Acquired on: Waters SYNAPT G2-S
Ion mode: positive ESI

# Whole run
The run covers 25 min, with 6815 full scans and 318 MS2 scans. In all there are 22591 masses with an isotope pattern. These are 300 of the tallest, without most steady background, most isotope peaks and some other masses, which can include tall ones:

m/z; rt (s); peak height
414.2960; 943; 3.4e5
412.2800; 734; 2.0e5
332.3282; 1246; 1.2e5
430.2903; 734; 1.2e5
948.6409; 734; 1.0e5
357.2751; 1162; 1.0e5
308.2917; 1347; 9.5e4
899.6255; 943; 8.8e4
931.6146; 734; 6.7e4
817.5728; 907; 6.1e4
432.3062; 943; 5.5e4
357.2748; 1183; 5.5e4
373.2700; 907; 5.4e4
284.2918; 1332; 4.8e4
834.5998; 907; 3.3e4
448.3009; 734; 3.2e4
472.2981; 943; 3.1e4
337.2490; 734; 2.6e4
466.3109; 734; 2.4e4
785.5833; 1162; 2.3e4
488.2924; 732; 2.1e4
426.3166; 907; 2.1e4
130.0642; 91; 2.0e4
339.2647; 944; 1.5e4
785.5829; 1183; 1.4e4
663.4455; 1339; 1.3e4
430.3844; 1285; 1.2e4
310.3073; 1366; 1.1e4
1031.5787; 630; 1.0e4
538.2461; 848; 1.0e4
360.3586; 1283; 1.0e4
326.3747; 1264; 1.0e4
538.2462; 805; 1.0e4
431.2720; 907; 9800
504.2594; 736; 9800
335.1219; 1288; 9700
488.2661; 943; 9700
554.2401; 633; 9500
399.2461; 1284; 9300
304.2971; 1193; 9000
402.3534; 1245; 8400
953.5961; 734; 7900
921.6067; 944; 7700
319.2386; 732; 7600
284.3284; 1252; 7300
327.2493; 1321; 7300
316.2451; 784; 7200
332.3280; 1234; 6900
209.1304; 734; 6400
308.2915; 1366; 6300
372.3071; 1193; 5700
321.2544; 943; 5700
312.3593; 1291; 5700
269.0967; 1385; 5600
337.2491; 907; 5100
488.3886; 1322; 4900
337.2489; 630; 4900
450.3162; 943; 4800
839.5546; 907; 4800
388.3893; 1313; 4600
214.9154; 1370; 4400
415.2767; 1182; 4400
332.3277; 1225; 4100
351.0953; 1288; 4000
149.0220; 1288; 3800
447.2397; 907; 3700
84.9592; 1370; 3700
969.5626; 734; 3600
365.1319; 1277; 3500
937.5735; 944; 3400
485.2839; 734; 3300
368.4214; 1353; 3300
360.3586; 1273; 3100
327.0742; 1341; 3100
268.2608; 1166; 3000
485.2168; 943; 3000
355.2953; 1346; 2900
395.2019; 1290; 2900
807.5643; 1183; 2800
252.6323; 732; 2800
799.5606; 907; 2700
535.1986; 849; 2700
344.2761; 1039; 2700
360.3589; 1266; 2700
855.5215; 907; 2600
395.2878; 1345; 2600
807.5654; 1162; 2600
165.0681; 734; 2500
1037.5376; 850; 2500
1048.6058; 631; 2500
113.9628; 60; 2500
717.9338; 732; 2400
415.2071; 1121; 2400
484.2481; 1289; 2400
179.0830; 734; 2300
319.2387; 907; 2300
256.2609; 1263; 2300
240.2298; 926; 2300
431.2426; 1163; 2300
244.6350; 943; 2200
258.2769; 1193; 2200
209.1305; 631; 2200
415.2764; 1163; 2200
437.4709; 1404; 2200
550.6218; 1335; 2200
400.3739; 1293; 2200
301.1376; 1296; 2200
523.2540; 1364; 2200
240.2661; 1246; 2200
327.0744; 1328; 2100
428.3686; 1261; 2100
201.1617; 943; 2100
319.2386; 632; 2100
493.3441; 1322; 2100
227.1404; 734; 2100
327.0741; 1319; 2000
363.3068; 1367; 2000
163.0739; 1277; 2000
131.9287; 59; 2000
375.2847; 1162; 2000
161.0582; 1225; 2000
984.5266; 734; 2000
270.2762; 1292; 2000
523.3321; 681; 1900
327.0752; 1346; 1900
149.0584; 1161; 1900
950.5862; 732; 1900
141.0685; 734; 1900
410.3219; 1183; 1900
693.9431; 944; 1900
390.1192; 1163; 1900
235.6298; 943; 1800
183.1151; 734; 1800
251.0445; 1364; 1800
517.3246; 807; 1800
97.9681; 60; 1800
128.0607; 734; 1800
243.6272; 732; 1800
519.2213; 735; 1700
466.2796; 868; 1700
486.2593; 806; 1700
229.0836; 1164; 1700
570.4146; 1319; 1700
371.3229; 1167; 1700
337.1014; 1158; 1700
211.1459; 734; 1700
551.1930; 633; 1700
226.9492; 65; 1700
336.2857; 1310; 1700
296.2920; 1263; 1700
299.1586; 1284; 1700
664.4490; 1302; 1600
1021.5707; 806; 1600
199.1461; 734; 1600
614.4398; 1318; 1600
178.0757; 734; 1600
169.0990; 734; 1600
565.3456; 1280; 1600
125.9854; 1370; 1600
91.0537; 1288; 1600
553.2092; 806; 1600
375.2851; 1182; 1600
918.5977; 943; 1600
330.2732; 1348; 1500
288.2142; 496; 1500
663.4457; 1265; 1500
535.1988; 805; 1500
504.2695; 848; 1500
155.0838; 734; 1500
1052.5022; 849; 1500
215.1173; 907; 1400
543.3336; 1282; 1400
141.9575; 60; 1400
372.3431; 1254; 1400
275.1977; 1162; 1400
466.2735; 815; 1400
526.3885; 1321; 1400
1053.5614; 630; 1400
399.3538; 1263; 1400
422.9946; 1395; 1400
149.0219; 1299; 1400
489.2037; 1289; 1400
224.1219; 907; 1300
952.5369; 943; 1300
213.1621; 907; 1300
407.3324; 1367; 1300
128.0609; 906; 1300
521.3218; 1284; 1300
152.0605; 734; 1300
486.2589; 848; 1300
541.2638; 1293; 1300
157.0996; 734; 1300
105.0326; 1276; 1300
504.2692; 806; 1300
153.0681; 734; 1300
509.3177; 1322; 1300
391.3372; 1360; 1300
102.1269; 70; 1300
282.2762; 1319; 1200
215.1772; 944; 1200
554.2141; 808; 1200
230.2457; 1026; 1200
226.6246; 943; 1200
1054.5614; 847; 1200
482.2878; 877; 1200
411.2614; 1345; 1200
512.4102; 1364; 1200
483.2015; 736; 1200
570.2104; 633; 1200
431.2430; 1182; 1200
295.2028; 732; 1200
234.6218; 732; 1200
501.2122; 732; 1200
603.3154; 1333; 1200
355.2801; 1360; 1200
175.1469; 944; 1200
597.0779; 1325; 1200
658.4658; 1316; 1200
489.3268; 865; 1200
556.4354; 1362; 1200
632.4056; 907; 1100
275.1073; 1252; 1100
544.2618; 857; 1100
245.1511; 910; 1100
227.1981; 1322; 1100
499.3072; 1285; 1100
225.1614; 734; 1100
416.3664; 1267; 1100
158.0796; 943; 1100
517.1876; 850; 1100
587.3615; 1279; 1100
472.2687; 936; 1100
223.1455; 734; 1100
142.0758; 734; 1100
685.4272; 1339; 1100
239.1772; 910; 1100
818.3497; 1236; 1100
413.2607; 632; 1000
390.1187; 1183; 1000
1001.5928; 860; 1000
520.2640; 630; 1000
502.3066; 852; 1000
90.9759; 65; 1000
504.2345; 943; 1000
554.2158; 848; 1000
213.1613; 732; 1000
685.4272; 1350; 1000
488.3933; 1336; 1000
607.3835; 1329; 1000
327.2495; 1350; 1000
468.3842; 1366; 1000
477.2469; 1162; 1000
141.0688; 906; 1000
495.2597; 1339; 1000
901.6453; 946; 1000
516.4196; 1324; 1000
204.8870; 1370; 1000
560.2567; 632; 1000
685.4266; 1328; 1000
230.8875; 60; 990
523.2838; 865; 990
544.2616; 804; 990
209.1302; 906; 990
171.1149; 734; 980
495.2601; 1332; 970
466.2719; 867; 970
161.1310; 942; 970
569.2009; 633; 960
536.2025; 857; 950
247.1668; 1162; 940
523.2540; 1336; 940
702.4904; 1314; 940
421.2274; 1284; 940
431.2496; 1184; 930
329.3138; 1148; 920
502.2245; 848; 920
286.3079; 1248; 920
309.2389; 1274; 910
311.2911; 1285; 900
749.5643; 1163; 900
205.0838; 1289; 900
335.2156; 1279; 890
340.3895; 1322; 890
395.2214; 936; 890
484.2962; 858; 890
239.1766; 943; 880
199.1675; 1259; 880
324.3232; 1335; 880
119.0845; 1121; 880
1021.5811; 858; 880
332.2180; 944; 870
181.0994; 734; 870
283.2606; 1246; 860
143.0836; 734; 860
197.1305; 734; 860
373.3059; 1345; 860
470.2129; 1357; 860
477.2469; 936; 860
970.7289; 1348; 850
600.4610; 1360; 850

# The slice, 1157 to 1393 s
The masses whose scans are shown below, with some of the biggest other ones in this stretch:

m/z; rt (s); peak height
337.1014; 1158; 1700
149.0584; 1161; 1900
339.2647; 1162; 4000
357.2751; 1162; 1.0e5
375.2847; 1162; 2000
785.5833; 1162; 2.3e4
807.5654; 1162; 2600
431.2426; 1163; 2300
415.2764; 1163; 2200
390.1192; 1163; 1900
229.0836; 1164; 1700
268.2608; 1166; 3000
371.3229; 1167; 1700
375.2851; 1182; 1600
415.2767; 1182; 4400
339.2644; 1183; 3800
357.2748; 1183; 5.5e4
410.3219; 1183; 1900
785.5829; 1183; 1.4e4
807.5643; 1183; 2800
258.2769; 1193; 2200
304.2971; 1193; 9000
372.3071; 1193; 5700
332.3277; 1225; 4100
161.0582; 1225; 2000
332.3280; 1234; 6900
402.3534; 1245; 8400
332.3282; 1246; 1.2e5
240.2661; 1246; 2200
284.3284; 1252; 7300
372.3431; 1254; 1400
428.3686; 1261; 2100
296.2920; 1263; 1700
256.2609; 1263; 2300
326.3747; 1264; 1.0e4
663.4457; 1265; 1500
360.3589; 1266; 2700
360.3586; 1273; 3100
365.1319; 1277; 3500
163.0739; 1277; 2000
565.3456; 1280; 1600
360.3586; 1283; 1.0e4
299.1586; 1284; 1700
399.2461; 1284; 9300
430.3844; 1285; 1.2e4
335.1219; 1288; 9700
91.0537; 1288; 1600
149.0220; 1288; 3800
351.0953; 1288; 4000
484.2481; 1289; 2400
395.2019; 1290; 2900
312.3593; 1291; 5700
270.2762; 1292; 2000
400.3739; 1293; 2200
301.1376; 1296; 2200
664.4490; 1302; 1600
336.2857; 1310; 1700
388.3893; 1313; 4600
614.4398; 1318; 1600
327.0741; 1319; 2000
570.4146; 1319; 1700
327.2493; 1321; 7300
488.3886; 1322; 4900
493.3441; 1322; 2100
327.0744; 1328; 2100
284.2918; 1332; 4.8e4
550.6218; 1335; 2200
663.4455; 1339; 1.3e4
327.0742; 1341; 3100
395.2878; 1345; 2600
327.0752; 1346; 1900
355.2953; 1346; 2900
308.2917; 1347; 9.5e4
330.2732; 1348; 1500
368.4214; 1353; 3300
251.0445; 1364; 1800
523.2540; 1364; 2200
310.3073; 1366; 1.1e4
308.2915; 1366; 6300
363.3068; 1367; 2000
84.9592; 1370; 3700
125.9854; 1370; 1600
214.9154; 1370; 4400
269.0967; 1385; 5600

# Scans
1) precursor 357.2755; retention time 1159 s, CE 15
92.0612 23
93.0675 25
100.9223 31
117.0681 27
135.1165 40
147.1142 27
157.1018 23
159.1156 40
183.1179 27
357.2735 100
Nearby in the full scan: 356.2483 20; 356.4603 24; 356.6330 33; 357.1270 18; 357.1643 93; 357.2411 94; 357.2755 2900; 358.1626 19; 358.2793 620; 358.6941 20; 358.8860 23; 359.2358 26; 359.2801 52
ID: No confident formula. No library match.

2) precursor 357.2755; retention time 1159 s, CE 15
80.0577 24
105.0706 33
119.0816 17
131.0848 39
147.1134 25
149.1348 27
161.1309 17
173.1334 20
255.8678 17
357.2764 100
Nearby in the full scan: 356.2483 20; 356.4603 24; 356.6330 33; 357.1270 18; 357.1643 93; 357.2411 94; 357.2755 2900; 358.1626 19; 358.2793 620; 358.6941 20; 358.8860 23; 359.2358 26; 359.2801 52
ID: No confident formula. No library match.

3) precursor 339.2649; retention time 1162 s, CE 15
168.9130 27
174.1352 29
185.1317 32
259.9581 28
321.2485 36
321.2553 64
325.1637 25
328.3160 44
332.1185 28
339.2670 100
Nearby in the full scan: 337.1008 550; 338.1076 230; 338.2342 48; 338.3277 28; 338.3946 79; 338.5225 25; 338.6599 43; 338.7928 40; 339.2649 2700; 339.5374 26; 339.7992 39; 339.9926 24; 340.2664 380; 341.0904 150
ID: Losses from the precursor: H2O to 321.2553. No confident formula. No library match.

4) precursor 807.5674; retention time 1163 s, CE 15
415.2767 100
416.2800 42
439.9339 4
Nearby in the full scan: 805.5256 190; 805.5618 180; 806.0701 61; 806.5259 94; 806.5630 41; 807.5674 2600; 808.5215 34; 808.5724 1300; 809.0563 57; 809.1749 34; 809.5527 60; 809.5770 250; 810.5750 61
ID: Best ion formula, uncertain: C48H80NaO8+.
Assigned peaks: 415.2767 = C24H40NaO4+

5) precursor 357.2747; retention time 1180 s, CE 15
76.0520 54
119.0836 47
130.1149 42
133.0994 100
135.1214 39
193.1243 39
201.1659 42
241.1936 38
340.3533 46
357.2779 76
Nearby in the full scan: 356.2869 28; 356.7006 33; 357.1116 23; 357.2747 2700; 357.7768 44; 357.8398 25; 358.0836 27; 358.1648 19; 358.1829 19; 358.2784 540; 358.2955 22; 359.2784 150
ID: The ion is C24H37O2+. May be an in-source fragment. Much of the strong signal is not assigned to this ion.

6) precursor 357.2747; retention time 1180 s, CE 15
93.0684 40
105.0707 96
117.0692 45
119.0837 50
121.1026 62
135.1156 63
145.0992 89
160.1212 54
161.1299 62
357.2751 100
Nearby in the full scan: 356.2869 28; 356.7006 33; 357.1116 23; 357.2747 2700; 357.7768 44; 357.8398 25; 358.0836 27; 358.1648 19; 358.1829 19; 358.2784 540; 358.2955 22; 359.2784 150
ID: The ion is C24H37O2+. May be an in-source fragment.
Assigned peaks: 357.2751 = precursor; 161.1299 = C12H17+ (loss of C12H20O2); 145.0992 = C11H13+; 135.1156 = C10H15+; 119.0837 = C9H11+; 117.0692 = C9H9+; 105.0707 = C8H9+; 93.0684 = C7H9+

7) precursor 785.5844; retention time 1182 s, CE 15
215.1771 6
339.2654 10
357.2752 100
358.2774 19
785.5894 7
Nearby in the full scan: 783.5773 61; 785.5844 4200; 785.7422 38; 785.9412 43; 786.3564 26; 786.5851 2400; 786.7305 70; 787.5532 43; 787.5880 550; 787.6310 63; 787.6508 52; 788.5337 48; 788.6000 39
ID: The ion is C48H81O8+. A better scan would help confirm this.
Assigned peaks: 785.5894 = precursor; 357.2752 = C24H37O2+; 339.2654 = C24H35O+; 215.1771 = C16H23+

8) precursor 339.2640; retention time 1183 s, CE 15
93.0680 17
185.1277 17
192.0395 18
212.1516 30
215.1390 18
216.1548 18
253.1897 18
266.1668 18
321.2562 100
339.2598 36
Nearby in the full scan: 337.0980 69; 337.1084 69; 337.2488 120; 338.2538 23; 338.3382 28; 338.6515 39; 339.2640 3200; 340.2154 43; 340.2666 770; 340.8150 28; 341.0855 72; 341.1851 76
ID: Tentative formulas, best first: C19H35N2O3+, score 0.75. The first would be C19H34N2O3 as [M+H]+. Assuming C19H35N2O3+: assigned ions: 321.2562 C19H33N2O2+, 253.1897 C14H25N2O2+, 215.1390 C10H19N2O3+, 185.1277 C9H17N2O2+, 93.0680 C7H9+. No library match.

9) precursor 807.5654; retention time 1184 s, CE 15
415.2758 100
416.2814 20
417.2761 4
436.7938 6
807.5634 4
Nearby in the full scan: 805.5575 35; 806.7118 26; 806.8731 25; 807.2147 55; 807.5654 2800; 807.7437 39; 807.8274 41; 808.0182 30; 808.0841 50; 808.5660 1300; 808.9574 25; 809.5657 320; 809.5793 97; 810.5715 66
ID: The ion is C48H80NaO8+. This ion alone may not settle the call.
Assigned peaks: 807.5634 = precursor; 415.2758 = C24H40NaO4+

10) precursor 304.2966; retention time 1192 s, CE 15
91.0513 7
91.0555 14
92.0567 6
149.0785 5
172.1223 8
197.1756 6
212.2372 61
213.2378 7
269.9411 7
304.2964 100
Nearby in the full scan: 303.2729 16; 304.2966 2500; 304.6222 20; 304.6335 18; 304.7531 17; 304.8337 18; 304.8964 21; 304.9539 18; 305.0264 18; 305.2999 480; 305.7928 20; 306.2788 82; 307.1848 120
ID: Tentative formulas, best first: C21H38N+, score 0.22. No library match.

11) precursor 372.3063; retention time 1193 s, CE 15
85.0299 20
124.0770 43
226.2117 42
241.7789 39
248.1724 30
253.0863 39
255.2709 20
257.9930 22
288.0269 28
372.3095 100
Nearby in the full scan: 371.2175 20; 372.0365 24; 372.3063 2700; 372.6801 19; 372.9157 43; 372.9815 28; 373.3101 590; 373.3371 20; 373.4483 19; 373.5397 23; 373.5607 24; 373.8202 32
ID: Small ions: 124.0770 C7H10NO+, 85.0299 C4H5O2+. No confident formula. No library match.

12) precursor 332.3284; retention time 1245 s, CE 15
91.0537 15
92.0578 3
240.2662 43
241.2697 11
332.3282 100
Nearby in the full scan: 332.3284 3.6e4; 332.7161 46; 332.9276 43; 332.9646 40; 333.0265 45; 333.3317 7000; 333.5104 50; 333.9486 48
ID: Benzyl-dimethyl-tetradecylammonium, CCCCCCCCCCCCCC[N+](C)(C)Cc1ccccc1 or a close isomer (C23H42N, [M]+). Class: Benzene and substituted derivatives.
Assigned peaks: 332.3282 = precursor; 240.2662 = C16H34N+ (loss of C7H8); 91.0537 = C7H7+

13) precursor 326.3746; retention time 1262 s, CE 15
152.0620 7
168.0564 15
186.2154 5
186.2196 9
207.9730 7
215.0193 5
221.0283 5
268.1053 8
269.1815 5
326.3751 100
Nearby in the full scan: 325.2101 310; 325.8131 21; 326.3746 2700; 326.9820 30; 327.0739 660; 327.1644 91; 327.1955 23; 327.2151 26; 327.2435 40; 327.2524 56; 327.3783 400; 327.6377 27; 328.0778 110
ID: Best ion formula, uncertain: C22H48N+. The call may need more than this one scan.

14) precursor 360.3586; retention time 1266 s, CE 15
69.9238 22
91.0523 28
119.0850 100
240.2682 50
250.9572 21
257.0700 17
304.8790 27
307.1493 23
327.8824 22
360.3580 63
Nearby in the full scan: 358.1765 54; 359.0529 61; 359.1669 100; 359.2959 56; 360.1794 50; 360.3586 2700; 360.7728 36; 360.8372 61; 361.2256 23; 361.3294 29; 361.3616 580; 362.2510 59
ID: Tentative formulas, best first: C25H46N+, score 0.09. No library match.

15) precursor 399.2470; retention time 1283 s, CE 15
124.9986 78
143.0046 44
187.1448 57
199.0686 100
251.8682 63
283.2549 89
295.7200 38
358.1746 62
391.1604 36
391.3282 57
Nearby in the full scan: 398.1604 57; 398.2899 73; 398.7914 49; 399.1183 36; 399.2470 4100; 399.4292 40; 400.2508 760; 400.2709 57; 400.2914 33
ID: Best ion formula, uncertain: C18H40O7P+. Much of the strong signal is not assigned to this ion.

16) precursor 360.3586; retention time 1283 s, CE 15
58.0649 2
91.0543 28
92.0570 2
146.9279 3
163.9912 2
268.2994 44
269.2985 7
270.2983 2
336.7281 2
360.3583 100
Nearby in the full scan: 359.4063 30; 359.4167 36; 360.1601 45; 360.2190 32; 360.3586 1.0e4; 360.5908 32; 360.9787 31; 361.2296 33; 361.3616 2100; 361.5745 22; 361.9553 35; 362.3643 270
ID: Tentative formulas, best first: C25H46N+, score 0.17. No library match.

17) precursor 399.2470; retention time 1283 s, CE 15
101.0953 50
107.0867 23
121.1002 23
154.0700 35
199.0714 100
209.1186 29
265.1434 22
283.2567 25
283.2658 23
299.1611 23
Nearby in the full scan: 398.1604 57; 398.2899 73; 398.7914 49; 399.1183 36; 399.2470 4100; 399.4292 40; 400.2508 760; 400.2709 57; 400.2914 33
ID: Likely Tri(butoxyethyl)phosphate, CCCCOCCOP(=O)(OCCOCCCC)OCCOCCCC or a close isomer (C18H39O7P, [M+H]+).
Structure candidates for C18H39O7P [M+H]+, most likely first: Tri(butoxyethyl)phosphate, CCCCOCCOP(=O)(OCCOCCCC)OCCOCCCC 45%; none of these 55%
Assigned peaks: 299.1611 = C12H28O6P+ (loss of C6H12O); 209.1186 = C12H17O3+; 199.0714 = C6H16O5P+; 121.1002 = C9H13+; 107.0867 = C8H11+; 101.0953 = C6H13O+

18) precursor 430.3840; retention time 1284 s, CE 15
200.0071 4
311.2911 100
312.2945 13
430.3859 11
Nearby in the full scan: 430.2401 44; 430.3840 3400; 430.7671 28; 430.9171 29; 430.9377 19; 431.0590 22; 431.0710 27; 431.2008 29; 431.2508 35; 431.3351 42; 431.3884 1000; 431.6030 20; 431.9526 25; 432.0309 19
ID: Tentative formulas, best first: C25H52NO4+, score 0.19. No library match.

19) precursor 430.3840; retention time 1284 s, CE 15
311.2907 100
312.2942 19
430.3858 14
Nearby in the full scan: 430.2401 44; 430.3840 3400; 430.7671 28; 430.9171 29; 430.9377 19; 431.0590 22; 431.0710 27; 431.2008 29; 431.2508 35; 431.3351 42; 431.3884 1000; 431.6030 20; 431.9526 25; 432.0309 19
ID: Tentative formulas, best first: C25H52NO4+, score 0.12. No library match.

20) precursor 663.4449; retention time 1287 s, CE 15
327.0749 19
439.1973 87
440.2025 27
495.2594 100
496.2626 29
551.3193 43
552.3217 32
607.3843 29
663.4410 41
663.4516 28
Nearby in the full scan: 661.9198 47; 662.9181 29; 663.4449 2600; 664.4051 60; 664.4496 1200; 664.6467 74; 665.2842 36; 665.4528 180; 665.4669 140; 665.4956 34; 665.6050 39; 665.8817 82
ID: Likely Tris(2,4-di-tert-butylphenyl)phosphate, CC(C)(C)c1ccc(OP(=O)(Oc2ccc(C(C)(C)C)cc2C(C)(C)C)Oc2ccc(C(C)(C)C)cc2C(C)(C)C)c(C(C)(C)C)c1 (C42H63O4P, [M+H]+). Class: Organic phosphoric acids and derivatives. A better scan would help confirm this.
Structure candidates for C42H63O4P [M+H]+, most likely first: Tris(2,4-di-tert-butylphenyl)phosphate, CC(C)(C)c1ccc(OP(=O)(Oc2ccc(C(C)(C)C)cc2C(C)(C)C)Oc2ccc(C(C)(C)C)cc2C(C)(C)C)c(C(C)(C)C)c1 74%; none of these 26%
Assigned peaks: 663.4516 = precursor; 607.3843 = C38H56O4P+ (loss of C4H8); 495.2594 = C30H40O4P+ (loss of C12H24); 439.1973 = C26H32O4P+; 327.0749 = C18H16O4P+

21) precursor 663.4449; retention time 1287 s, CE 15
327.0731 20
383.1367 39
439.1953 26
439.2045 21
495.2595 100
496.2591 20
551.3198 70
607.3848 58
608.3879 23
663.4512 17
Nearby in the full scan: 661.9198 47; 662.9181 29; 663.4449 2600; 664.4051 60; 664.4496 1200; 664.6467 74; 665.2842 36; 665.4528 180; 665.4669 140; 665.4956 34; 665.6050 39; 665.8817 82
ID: Likely Tris(2,4-di-tert-butylphenyl)phosphate, CC(C)(C)c1ccc(OP(=O)(Oc2ccc(C(C)(C)C)cc2C(C)(C)C)Oc2ccc(C(C)(C)C)cc2C(C)(C)C)c(C(C)(C)C)c1 (C42H63O4P, [M+H]+). Class: Organic phosphoric acids and derivatives. A better scan would help confirm this.
Structure candidates for C42H63O4P [M+H]+, most likely first: Tris(2,4-di-tert-butylphenyl)phosphate, CC(C)(C)c1ccc(OP(=O)(Oc2ccc(C(C)(C)C)cc2C(C)(C)C)Oc2ccc(C(C)(C)C)cc2C(C)(C)C)c(C(C)(C)C)c1 75%; none of these 25%
Assigned peaks: 663.4512 = precursor; 607.3848 = C38H56O4P+ (loss of C4H8); 551.3198 = C34H48O4P+ (loss of C8H16); 495.2595 = C30H40O4P+ (loss of C12H24); 439.2045 = C26H32O4P+; 383.1367 = C22H24O4P+; 327.0731 = C18H16O4P+

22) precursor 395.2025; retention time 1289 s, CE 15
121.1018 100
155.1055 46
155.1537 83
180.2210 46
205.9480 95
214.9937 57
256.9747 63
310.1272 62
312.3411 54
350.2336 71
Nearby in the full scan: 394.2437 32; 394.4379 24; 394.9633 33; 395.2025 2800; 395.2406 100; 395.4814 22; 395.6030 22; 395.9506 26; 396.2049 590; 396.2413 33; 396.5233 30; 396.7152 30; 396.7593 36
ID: Small ions: 155.1537 C9H19N2+, 121.1018 C9H13+. No confident formula. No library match.

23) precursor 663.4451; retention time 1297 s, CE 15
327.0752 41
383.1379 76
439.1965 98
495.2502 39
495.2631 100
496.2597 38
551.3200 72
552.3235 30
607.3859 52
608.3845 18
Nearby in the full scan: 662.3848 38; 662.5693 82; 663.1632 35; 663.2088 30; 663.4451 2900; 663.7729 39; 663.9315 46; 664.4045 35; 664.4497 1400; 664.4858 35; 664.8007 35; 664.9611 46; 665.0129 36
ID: Likely Tris(2,4-di-tert-butylphenyl)phosphate, CC(C)(C)c1ccc(OP(=O)(Oc2ccc(C(C)(C)C)cc2C(C)(C)C)Oc2ccc(C(C)(C)C)cc2C(C)(C)C)c(C(C)(C)C)c1 (C42H63O4P, [M+H]+). Class: Organic phosphoric acids and derivatives.
Structure candidates for C42H63O4P [M+H]+, most likely first: Tris(2,4-di-tert-butylphenyl)phosphate, CC(C)(C)c1ccc(OP(=O)(Oc2ccc(C(C)(C)C)cc2C(C)(C)C)Oc2ccc(C(C)(C)C)cc2C(C)(C)C)c(C(C)(C)C)c1 78%; none of these 22%
Assigned peaks: 607.3859 = C38H56O4P+ (loss of C4H8); 551.3200 = C34H48O4P+ (loss of C8H16); 495.2631 = C30H40O4P+ (loss of C12H24); 439.1965 = C26H32O4P+; 383.1379 = C22H24O4P+

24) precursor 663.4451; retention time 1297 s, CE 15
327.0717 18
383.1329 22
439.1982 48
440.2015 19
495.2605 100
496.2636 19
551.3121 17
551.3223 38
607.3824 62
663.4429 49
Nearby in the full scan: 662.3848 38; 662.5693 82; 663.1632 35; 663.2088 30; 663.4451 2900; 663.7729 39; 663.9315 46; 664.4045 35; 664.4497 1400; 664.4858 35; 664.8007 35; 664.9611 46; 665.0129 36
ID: Likely Tris(2,4-di-tert-butylphenyl)phosphate, CC(C)(C)c1ccc(OP(=O)(Oc2ccc(C(C)(C)C)cc2C(C)(C)C)Oc2ccc(C(C)(C)C)cc2C(C)(C)C)c(C(C)(C)C)c1 (C42H63O4P, [M+H]+). Class: Organic phosphoric acids and derivatives. A better scan would help confirm this.
Structure candidates for C42H63O4P [M+H]+, most likely first: Tris(2,4-di-tert-butylphenyl)phosphate, CC(C)(C)c1ccc(OP(=O)(Oc2ccc(C(C)(C)C)cc2C(C)(C)C)Oc2ccc(C(C)(C)C)cc2C(C)(C)C)c(C(C)(C)C)c1 78%; none of these 22%
Assigned peaks: 607.3824 = C38H56O4P+ (loss of C4H8); 551.3223 = C34H48O4P+ (loss of C8H16); 495.2605 = C30H40O4P+ (loss of C12H24); 439.1982 = C26H32O4P+

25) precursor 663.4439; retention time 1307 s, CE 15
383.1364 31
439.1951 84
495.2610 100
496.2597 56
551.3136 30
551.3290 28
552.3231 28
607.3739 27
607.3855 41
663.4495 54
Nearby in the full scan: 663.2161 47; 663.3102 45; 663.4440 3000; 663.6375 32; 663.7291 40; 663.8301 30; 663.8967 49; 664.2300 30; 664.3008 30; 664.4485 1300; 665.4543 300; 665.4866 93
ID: Best ion formula, uncertain: C42H64O4P+. A better scan would help confirm this. Much of the strong signal is not assigned to this ion.

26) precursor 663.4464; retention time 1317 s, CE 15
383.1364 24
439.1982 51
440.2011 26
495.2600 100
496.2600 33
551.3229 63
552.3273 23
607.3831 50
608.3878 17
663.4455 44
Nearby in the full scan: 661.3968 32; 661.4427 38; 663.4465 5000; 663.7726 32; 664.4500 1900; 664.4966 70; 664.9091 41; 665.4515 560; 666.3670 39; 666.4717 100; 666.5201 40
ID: Likely Tris(2,4-di-tert-butylphenyl)phosphate, CC(C)(C)c1ccc(OP(=O)(Oc2ccc(C(C)(C)C)cc2C(C)(C)C)Oc2ccc(C(C)(C)C)cc2C(C)(C)C)c(C(C)(C)C)c1 (C42H63O4P, [M+H]+). Class: Organic phosphoric acids and derivatives.
Structure candidates for C42H63O4P [M+H]+, most likely first: Tris(2,4-di-tert-butylphenyl)phosphate, CC(C)(C)c1ccc(OP(=O)(Oc2ccc(C(C)(C)C)cc2C(C)(C)C)Oc2ccc(C(C)(C)C)cc2C(C)(C)C)c(C(C)(C)C)c1 81%; none of these 19%
Assigned peaks: 663.4455 = precursor; 607.3831 = C38H56O4P+ (loss of C4H8); 551.3229 = C34H48O4P+ (loss of C8H16); 495.2600 = C30H40O4P+ (loss of C12H24); 439.1982 = C26H32O4P+; 383.1364 = C22H24O4P+

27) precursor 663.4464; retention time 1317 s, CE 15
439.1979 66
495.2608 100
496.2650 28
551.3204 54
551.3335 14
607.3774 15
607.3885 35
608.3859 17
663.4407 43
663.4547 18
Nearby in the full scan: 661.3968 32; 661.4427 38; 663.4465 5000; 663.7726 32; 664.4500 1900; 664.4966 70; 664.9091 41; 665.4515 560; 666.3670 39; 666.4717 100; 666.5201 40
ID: Likely Tris(2,4-di-tert-butylphenyl)phosphate, CC(C)(C)c1ccc(OP(=O)(Oc2ccc(C(C)(C)C)cc2C(C)(C)C)Oc2ccc(C(C)(C)C)cc2C(C)(C)C)c(C(C)(C)C)c1 (C42H63O4P, [M+H]+). Class: Organic phosphoric acids and derivatives.
Structure candidates for C42H63O4P [M+H]+, most likely first: Tris(2,4-di-tert-butylphenyl)phosphate, CC(C)(C)c1ccc(OP(=O)(Oc2ccc(C(C)(C)C)cc2C(C)(C)C)Oc2ccc(C(C)(C)C)cc2C(C)(C)C)c(C(C)(C)C)c1 80%; none of these 20%
Assigned peaks: 663.4547 = precursor; 607.3885 = C38H56O4P+ (loss of C4H8); 551.3204 = C34H48O4P+ (loss of C8H16); 495.2608 = C30H40O4P+ (loss of C12H24); 439.1979 = C26H32O4P+

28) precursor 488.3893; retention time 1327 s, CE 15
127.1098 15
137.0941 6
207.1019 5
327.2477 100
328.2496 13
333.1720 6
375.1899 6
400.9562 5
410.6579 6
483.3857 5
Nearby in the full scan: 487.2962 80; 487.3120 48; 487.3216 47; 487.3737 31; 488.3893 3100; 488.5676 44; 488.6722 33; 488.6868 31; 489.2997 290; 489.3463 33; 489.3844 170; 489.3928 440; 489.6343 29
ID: Best ion formula, uncertain: C27H54NO6+.
Assigned peaks: 327.2477 = C19H35O4+ (loss of C8H19NO2); 207.1019 = C12H15O3+; 137.0941 = C9H13O+; 127.1098 = C8H15O+

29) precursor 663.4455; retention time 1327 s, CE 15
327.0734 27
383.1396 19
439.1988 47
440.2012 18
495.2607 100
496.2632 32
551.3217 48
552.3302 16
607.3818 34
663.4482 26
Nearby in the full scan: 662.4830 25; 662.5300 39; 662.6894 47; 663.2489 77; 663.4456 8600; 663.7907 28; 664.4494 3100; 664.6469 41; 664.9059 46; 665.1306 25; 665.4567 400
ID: Likely Tris(2,4-di-tert-butylphenyl)phosphate, CC(C)(C)c1ccc(OP(=O)(Oc2ccc(C(C)(C)C)cc2C(C)(C)C)Oc2ccc(C(C)(C)C)cc2C(C)(C)C)c(C(C)(C)C)c1 (C42H63O4P, [M+H]+). Class: Organic phosphoric acids and derivatives.
Structure candidates for C42H63O4P [M+H]+, most likely first: Tris(2,4-di-tert-butylphenyl)phosphate, CC(C)(C)c1ccc(OP(=O)(Oc2ccc(C(C)(C)C)cc2C(C)(C)C)Oc2ccc(C(C)(C)C)cc2C(C)(C)C)c(C(C)(C)C)c1 82%; none of these 18%
Assigned peaks: 663.4482 = precursor; 607.3818 = C38H56O4P+ (loss of C4H8); 551.3217 = C34H48O4P+ (loss of C8H16); 495.2607 = C30H40O4P+ (loss of C12H24); 439.1988 = C26H32O4P+; 383.1396 = C22H24O4P+; 327.0734 = C18H16O4P+

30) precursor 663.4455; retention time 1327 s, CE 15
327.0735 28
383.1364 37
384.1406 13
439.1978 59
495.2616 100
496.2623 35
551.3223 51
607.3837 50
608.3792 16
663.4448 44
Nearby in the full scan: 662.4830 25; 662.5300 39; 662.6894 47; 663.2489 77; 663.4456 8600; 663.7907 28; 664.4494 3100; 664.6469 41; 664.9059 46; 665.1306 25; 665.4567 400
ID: Likely Tris(2,4-di-tert-butylphenyl)phosphate, CC(C)(C)c1ccc(OP(=O)(Oc2ccc(C(C)(C)C)cc2C(C)(C)C)Oc2ccc(C(C)(C)C)cc2C(C)(C)C)c(C(C)(C)C)c1 (C42H63O4P, [M+H]+). Class: Organic phosphoric acids and derivatives.
Structure candidates for C42H63O4P [M+H]+, most likely first: Tris(2,4-di-tert-butylphenyl)phosphate, CC(C)(C)c1ccc(OP(=O)(Oc2ccc(C(C)(C)C)cc2C(C)(C)C)Oc2ccc(C(C)(C)C)cc2C(C)(C)C)c(C(C)(C)C)c1 82%; none of these 18%
Assigned peaks: 663.4448 = precursor; 607.3837 = C38H56O4P+ (loss of C4H8); 551.3223 = C34H48O4P+ (loss of C8H16); 495.2616 = C30H40O4P+ (loss of C12H24); 439.1978 = C26H32O4P+; 383.1364 = C22H24O4P+; 327.0735 = C18H16O4P+

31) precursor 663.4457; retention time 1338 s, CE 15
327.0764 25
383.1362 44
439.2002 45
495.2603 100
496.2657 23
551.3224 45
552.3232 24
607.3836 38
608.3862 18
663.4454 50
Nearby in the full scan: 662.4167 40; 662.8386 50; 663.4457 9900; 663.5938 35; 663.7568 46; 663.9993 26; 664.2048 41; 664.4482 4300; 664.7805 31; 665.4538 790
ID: Likely Tris(2,4-di-tert-butylphenyl)phosphate, CC(C)(C)c1ccc(OP(=O)(Oc2ccc(C(C)(C)C)cc2C(C)(C)C)Oc2ccc(C(C)(C)C)cc2C(C)(C)C)c(C(C)(C)C)c1 (C42H63O4P, [M+H]+). Class: Organic phosphoric acids and derivatives.
Structure candidates for C42H63O4P [M+H]+, most likely first: Tris(2,4-di-tert-butylphenyl)phosphate, CC(C)(C)c1ccc(OP(=O)(Oc2ccc(C(C)(C)C)cc2C(C)(C)C)Oc2ccc(C(C)(C)C)cc2C(C)(C)C)c(C(C)(C)C)c1 81%; none of these 19%
Assigned peaks: 663.4454 = precursor; 607.3836 = C38H56O4P+ (loss of C4H8); 551.3224 = C34H48O4P+ (loss of C8H16); 495.2603 = C30H40O4P+ (loss of C12H24); 439.2002 = C26H32O4P+; 383.1362 = C22H24O4P+

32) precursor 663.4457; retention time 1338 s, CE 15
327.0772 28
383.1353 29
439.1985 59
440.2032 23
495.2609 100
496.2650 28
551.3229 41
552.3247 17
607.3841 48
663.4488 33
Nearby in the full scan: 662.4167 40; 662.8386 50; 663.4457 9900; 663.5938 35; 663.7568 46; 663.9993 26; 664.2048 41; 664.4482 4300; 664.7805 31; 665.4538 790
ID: Likely Tris(2,4-di-tert-butylphenyl)phosphate, CC(C)(C)c1ccc(OP(=O)(Oc2ccc(C(C)(C)C)cc2C(C)(C)C)Oc2ccc(C(C)(C)C)cc2C(C)(C)C)c(C(C)(C)C)c1 (C42H63O4P, [M+H]+). Class: Organic phosphoric acids and derivatives.
Structure candidates for C42H63O4P [M+H]+, most likely first: Tris(2,4-di-tert-butylphenyl)phosphate, CC(C)(C)c1ccc(OP(=O)(Oc2ccc(C(C)(C)C)cc2C(C)(C)C)Oc2ccc(C(C)(C)C)cc2C(C)(C)C)c(C(C)(C)C)c1 83%; none of these 17%
Assigned peaks: 663.4488 = precursor; 607.3841 = C38H56O4P+ (loss of C4H8); 551.3229 = C34H48O4P+ (loss of C8H16); 495.2609 = C30H40O4P+ (loss of C12H24); 439.1985 = C26H32O4P+; 383.1353 = C22H24O4P+

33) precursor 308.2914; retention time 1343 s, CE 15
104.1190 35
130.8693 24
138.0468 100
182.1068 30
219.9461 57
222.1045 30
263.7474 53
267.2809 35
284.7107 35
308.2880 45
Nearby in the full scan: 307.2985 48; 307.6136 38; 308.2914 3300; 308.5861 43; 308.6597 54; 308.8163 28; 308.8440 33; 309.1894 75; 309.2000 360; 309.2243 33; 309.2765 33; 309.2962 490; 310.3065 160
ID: Small ions: 104.1190 C4H14N3+. No confident formula. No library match.

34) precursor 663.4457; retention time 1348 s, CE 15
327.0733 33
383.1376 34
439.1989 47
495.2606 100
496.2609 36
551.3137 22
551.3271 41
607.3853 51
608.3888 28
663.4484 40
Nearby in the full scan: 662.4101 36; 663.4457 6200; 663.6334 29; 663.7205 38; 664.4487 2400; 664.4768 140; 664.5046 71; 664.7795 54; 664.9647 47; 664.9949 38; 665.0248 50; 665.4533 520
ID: Likely Tris(2,4-di-tert-butylphenyl)phosphate, CC(C)(C)c1ccc(OP(=O)(Oc2ccc(C(C)(C)C)cc2C(C)(C)C)Oc2ccc(C(C)(C)C)cc2C(C)(C)C)c(C(C)(C)C)c1 (C42H63O4P, [M+H]+). Class: Organic phosphoric acids and derivatives.
Structure candidates for C42H63O4P [M+H]+, most likely first: Tris(2,4-di-tert-butylphenyl)phosphate, CC(C)(C)c1ccc(OP(=O)(Oc2ccc(C(C)(C)C)cc2C(C)(C)C)Oc2ccc(C(C)(C)C)cc2C(C)(C)C)c(C(C)(C)C)c1 80%; none of these 20%
Assigned peaks: 663.4484 = precursor; 607.3853 = C38H56O4P+ (loss of C4H8); 551.3271 = C34H48O4P+ (loss of C8H16); 495.2606 = C30H40O4P+ (loss of C12H24); 439.1989 = C26H32O4P+; 383.1376 = C22H24O4P+; 327.0733 = C18H16O4P+

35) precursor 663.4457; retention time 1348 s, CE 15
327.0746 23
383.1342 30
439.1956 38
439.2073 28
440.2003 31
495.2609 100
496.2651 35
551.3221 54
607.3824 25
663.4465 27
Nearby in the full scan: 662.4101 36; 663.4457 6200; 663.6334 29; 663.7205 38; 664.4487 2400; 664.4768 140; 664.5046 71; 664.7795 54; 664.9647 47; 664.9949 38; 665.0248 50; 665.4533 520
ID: Likely Tris(2,4-di-tert-butylphenyl)phosphate, CC(C)(C)c1ccc(OP(=O)(Oc2ccc(C(C)(C)C)cc2C(C)(C)C)Oc2ccc(C(C)(C)C)cc2C(C)(C)C)c(C(C)(C)C)c1 (C42H63O4P, [M+H]+). Class: Organic phosphoric acids and derivatives.
Structure candidates for C42H63O4P [M+H]+, most likely first: Tris(2,4-di-tert-butylphenyl)phosphate, CC(C)(C)c1ccc(OP(=O)(Oc2ccc(C(C)(C)C)cc2C(C)(C)C)Oc2ccc(C(C)(C)C)cc2C(C)(C)C)c(C(C)(C)C)c1 81%; none of these 19%
Assigned peaks: 663.4465 = precursor; 607.3824 = C38H56O4P+ (loss of C4H8); 551.3221 = C34H48O4P+ (loss of C8H16); 495.2609 = C30H40O4P+ (loss of C12H24); 327.0746 = C18H16O4P+

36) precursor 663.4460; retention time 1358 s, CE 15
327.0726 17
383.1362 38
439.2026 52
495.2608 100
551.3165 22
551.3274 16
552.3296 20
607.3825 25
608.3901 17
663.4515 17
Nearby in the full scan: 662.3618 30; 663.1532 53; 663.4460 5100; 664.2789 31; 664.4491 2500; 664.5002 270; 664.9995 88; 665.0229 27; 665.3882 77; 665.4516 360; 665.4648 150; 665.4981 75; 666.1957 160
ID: Likely Tris(2,4-di-tert-butylphenyl)phosphate, CC(C)(C)c1ccc(OP(=O)(Oc2ccc(C(C)(C)C)cc2C(C)(C)C)Oc2ccc(C(C)(C)C)cc2C(C)(C)C)c(C(C)(C)C)c1 (C42H63O4P, [M+H]+). Class: Organic phosphoric acids and derivatives. A better scan would help confirm this.
Structure candidates for C42H63O4P [M+H]+, most likely first: Tris(2,4-di-tert-butylphenyl)phosphate, CC(C)(C)c1ccc(OP(=O)(Oc2ccc(C(C)(C)C)cc2C(C)(C)C)Oc2ccc(C(C)(C)C)cc2C(C)(C)C)c(C(C)(C)C)c1 78%; none of these 22%
Assigned peaks: 663.4515 = precursor; 607.3825 = C38H56O4P+ (loss of C4H8); 551.3274 = C34H48O4P+ (loss of C8H16); 495.2608 = C30H40O4P+ (loss of C12H24); 439.2026 = C26H32O4P+; 383.1362 = C22H24O4P+

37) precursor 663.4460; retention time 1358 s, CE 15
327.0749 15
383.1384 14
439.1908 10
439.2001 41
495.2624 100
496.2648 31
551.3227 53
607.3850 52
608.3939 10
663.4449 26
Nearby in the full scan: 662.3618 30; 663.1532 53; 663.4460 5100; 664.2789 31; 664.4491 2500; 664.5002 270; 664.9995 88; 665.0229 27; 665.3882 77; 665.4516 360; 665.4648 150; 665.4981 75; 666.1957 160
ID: Likely Tris(2,4-di-tert-butylphenyl)phosphate, CC(C)(C)c1ccc(OP(=O)(Oc2ccc(C(C)(C)C)cc2C(C)(C)C)Oc2ccc(C(C)(C)C)cc2C(C)(C)C)c(C(C)(C)C)c1 (C42H63O4P, [M+H]+). Class: Organic phosphoric acids and derivatives.
Structure candidates for C42H63O4P [M+H]+, most likely first: Tris(2,4-di-tert-butylphenyl)phosphate, CC(C)(C)c1ccc(OP(=O)(Oc2ccc(C(C)(C)C)cc2C(C)(C)C)Oc2ccc(C(C)(C)C)cc2C(C)(C)C)c(C(C)(C)C)c1 81%; none of these 19%
Assigned peaks: 663.4449 = precursor; 607.3850 = C38H56O4P+ (loss of C4H8); 551.3227 = C34H48O4P+ (loss of C8H16); 495.2624 = C30H40O4P+ (loss of C12H24); 439.2001 = C26H32O4P+; 383.1384 = C22H24O4P+; 327.0749 = C18H16O4P+

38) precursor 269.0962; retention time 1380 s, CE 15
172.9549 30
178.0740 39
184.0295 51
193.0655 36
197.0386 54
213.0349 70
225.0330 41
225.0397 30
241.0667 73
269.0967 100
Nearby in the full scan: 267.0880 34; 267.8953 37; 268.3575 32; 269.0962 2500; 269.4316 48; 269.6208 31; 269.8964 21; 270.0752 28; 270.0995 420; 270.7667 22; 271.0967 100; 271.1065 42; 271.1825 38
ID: Tentatively 2,4-Diethyl-thioxanthen-9-one, CCc1cc(CC)c2sc3ccccc3c(=O)c2c1 (C17H16OS, [M+H]+). Much of the strong signal is not assigned to this ion.

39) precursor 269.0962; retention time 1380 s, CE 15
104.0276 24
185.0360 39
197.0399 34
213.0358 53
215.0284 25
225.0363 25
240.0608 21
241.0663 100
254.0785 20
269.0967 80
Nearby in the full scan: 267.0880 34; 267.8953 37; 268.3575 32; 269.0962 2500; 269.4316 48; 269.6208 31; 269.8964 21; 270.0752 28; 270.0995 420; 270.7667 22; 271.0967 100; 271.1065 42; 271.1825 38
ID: Reads as metal adduct ion.

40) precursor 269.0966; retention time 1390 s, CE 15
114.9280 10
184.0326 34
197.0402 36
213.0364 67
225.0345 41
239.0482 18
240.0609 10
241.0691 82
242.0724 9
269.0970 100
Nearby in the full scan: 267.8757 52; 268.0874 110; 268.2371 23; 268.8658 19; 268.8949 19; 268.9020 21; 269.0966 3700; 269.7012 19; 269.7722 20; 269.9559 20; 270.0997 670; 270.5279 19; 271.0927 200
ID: Reads as metal adduct ion.

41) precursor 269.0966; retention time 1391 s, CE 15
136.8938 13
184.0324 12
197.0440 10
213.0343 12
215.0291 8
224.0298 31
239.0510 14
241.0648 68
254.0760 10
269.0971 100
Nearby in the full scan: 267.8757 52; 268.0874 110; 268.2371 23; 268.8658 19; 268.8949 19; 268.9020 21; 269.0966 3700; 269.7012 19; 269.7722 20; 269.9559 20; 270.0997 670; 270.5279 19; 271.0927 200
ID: Tentatively 2,4-Diethyl-thioxanthen-9-one, CCc1cc(CC)c2sc3ccccc3c(=O)c2c1 (C17H16OS, [M+H]+).
Structure candidates for C17H16OS [M+H]+, most likely first: 2,4-Diethyl-thioxanthen-9-one, CCc1cc(CC)c2sc3ccccc3c(=O)c2c1 53%; none of these 47%
Assigned peaks: 269.0971 = precursor; 241.0648 = C15H13OS+ (loss of C2H4); 239.0510 = C15H11OS+ (loss of C2H6); 213.0343 = C13H9OS+ (loss of C4H8)

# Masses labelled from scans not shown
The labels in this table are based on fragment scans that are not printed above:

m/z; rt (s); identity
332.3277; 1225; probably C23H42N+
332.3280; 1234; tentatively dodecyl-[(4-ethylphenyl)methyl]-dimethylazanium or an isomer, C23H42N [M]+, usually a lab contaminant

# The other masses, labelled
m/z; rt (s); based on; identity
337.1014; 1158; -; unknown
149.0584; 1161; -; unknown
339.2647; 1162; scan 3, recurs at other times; unknown (perhaps background, or a peak's tail)
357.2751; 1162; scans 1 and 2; unknown
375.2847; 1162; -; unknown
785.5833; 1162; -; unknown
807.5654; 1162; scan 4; tentatively C48H80NaO8+
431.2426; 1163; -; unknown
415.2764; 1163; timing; probably an in-source fragment of the molecule that gives 807.5654 (tentatively C48H80NaO8+)
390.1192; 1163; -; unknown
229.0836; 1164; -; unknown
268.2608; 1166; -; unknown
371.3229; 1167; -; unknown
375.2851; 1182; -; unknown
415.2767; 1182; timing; probably an in-source fragment of the molecule that gives 807.5643 (C48H80NaO8+)
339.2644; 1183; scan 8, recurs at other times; unknown (perhaps background, or a peak's tail)
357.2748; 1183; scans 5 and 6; probably C24H37O2+ (the spectrum may be mixed)
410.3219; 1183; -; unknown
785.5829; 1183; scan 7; probably C48H81O8+
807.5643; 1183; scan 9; probably C48H80NaO8+
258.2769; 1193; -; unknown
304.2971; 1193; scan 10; unknown
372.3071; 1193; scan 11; unknown
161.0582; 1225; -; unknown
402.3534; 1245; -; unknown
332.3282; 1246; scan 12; Benzyl-dimethyl-tetradecylammonium or an isomer, C23H42N [M]+, usually a lab contaminant
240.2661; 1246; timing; probably an in-source fragment of the molecule that gives 332.3282 (Benzyl-dimethyl-tetradecylammonium or an isomer), usually a lab contaminant
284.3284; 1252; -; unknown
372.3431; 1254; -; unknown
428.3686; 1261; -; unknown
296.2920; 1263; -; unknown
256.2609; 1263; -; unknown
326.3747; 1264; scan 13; tentatively C22H48N+
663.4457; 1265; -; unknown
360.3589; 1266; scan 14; unknown
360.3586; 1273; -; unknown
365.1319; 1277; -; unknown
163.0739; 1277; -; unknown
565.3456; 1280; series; likely an ethoxylated polymer, in a series 44.026 Da apart in neutral mass
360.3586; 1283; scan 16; unknown
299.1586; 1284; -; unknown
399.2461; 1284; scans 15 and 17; likely Tri(butoxyethyl)phosphate or an isomer, C18H39O7P [M+H]+, usually a lab contaminant
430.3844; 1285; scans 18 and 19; unknown
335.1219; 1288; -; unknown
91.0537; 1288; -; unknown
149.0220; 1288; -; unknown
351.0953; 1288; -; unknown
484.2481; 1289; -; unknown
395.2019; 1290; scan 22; unknown
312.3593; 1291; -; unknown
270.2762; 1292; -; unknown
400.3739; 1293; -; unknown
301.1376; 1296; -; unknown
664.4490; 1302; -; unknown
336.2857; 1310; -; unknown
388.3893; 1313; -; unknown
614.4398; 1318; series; likely an ethoxylated polymer, in a series 44.026 Da apart in neutral mass
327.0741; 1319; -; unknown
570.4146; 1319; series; likely an ethoxylated polymer, in a series 44.026 Da apart in neutral mass
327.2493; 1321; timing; probably an in-source fragment of the molecule that gives 488.3886 (tentatively C27H54NO6+)
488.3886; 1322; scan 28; tentatively C27H54NO6+
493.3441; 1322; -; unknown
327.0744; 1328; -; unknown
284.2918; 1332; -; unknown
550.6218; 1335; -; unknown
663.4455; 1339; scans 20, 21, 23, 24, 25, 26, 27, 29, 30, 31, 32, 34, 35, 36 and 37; likely Tris(2,4-di-tert-butylphenyl)phosphate, C42H63O4P [M+H]+, usually a lab contaminant
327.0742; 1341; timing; probably an in-source fragment of the molecule that gives 663.4455 (likely Tris(2,4-di-tert-butylphenyl)phosphate), usually a lab contaminant
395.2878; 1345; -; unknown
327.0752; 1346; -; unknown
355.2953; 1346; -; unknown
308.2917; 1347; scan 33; unknown
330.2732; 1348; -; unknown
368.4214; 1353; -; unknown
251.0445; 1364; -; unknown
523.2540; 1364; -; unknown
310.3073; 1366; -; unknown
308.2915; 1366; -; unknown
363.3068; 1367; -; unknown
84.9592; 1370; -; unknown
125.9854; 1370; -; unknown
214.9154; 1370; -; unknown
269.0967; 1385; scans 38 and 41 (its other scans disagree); tentatively 2,4-Diethyl-thioxanthen-9-one, C17H16OS [M+H]+ (the spectrum may be mixed), usually a lab contaminant

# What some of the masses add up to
- At 1246 s, 2 masses probably come from one molecule, Benzyl-dimethyl-tetradecylammonium or an isomer (C23H42N), usually a lab contaminant: 332.3282 [M]+ and 240.2661 fragment.
- At 1339 s, 2 masses probably come from one molecule, likely Tris(2,4-di-tert-butylphenyl)phosphate (C42H63O4P), usually a lab contaminant: 663.4455 [M+H]+ and 327.0742 fragment.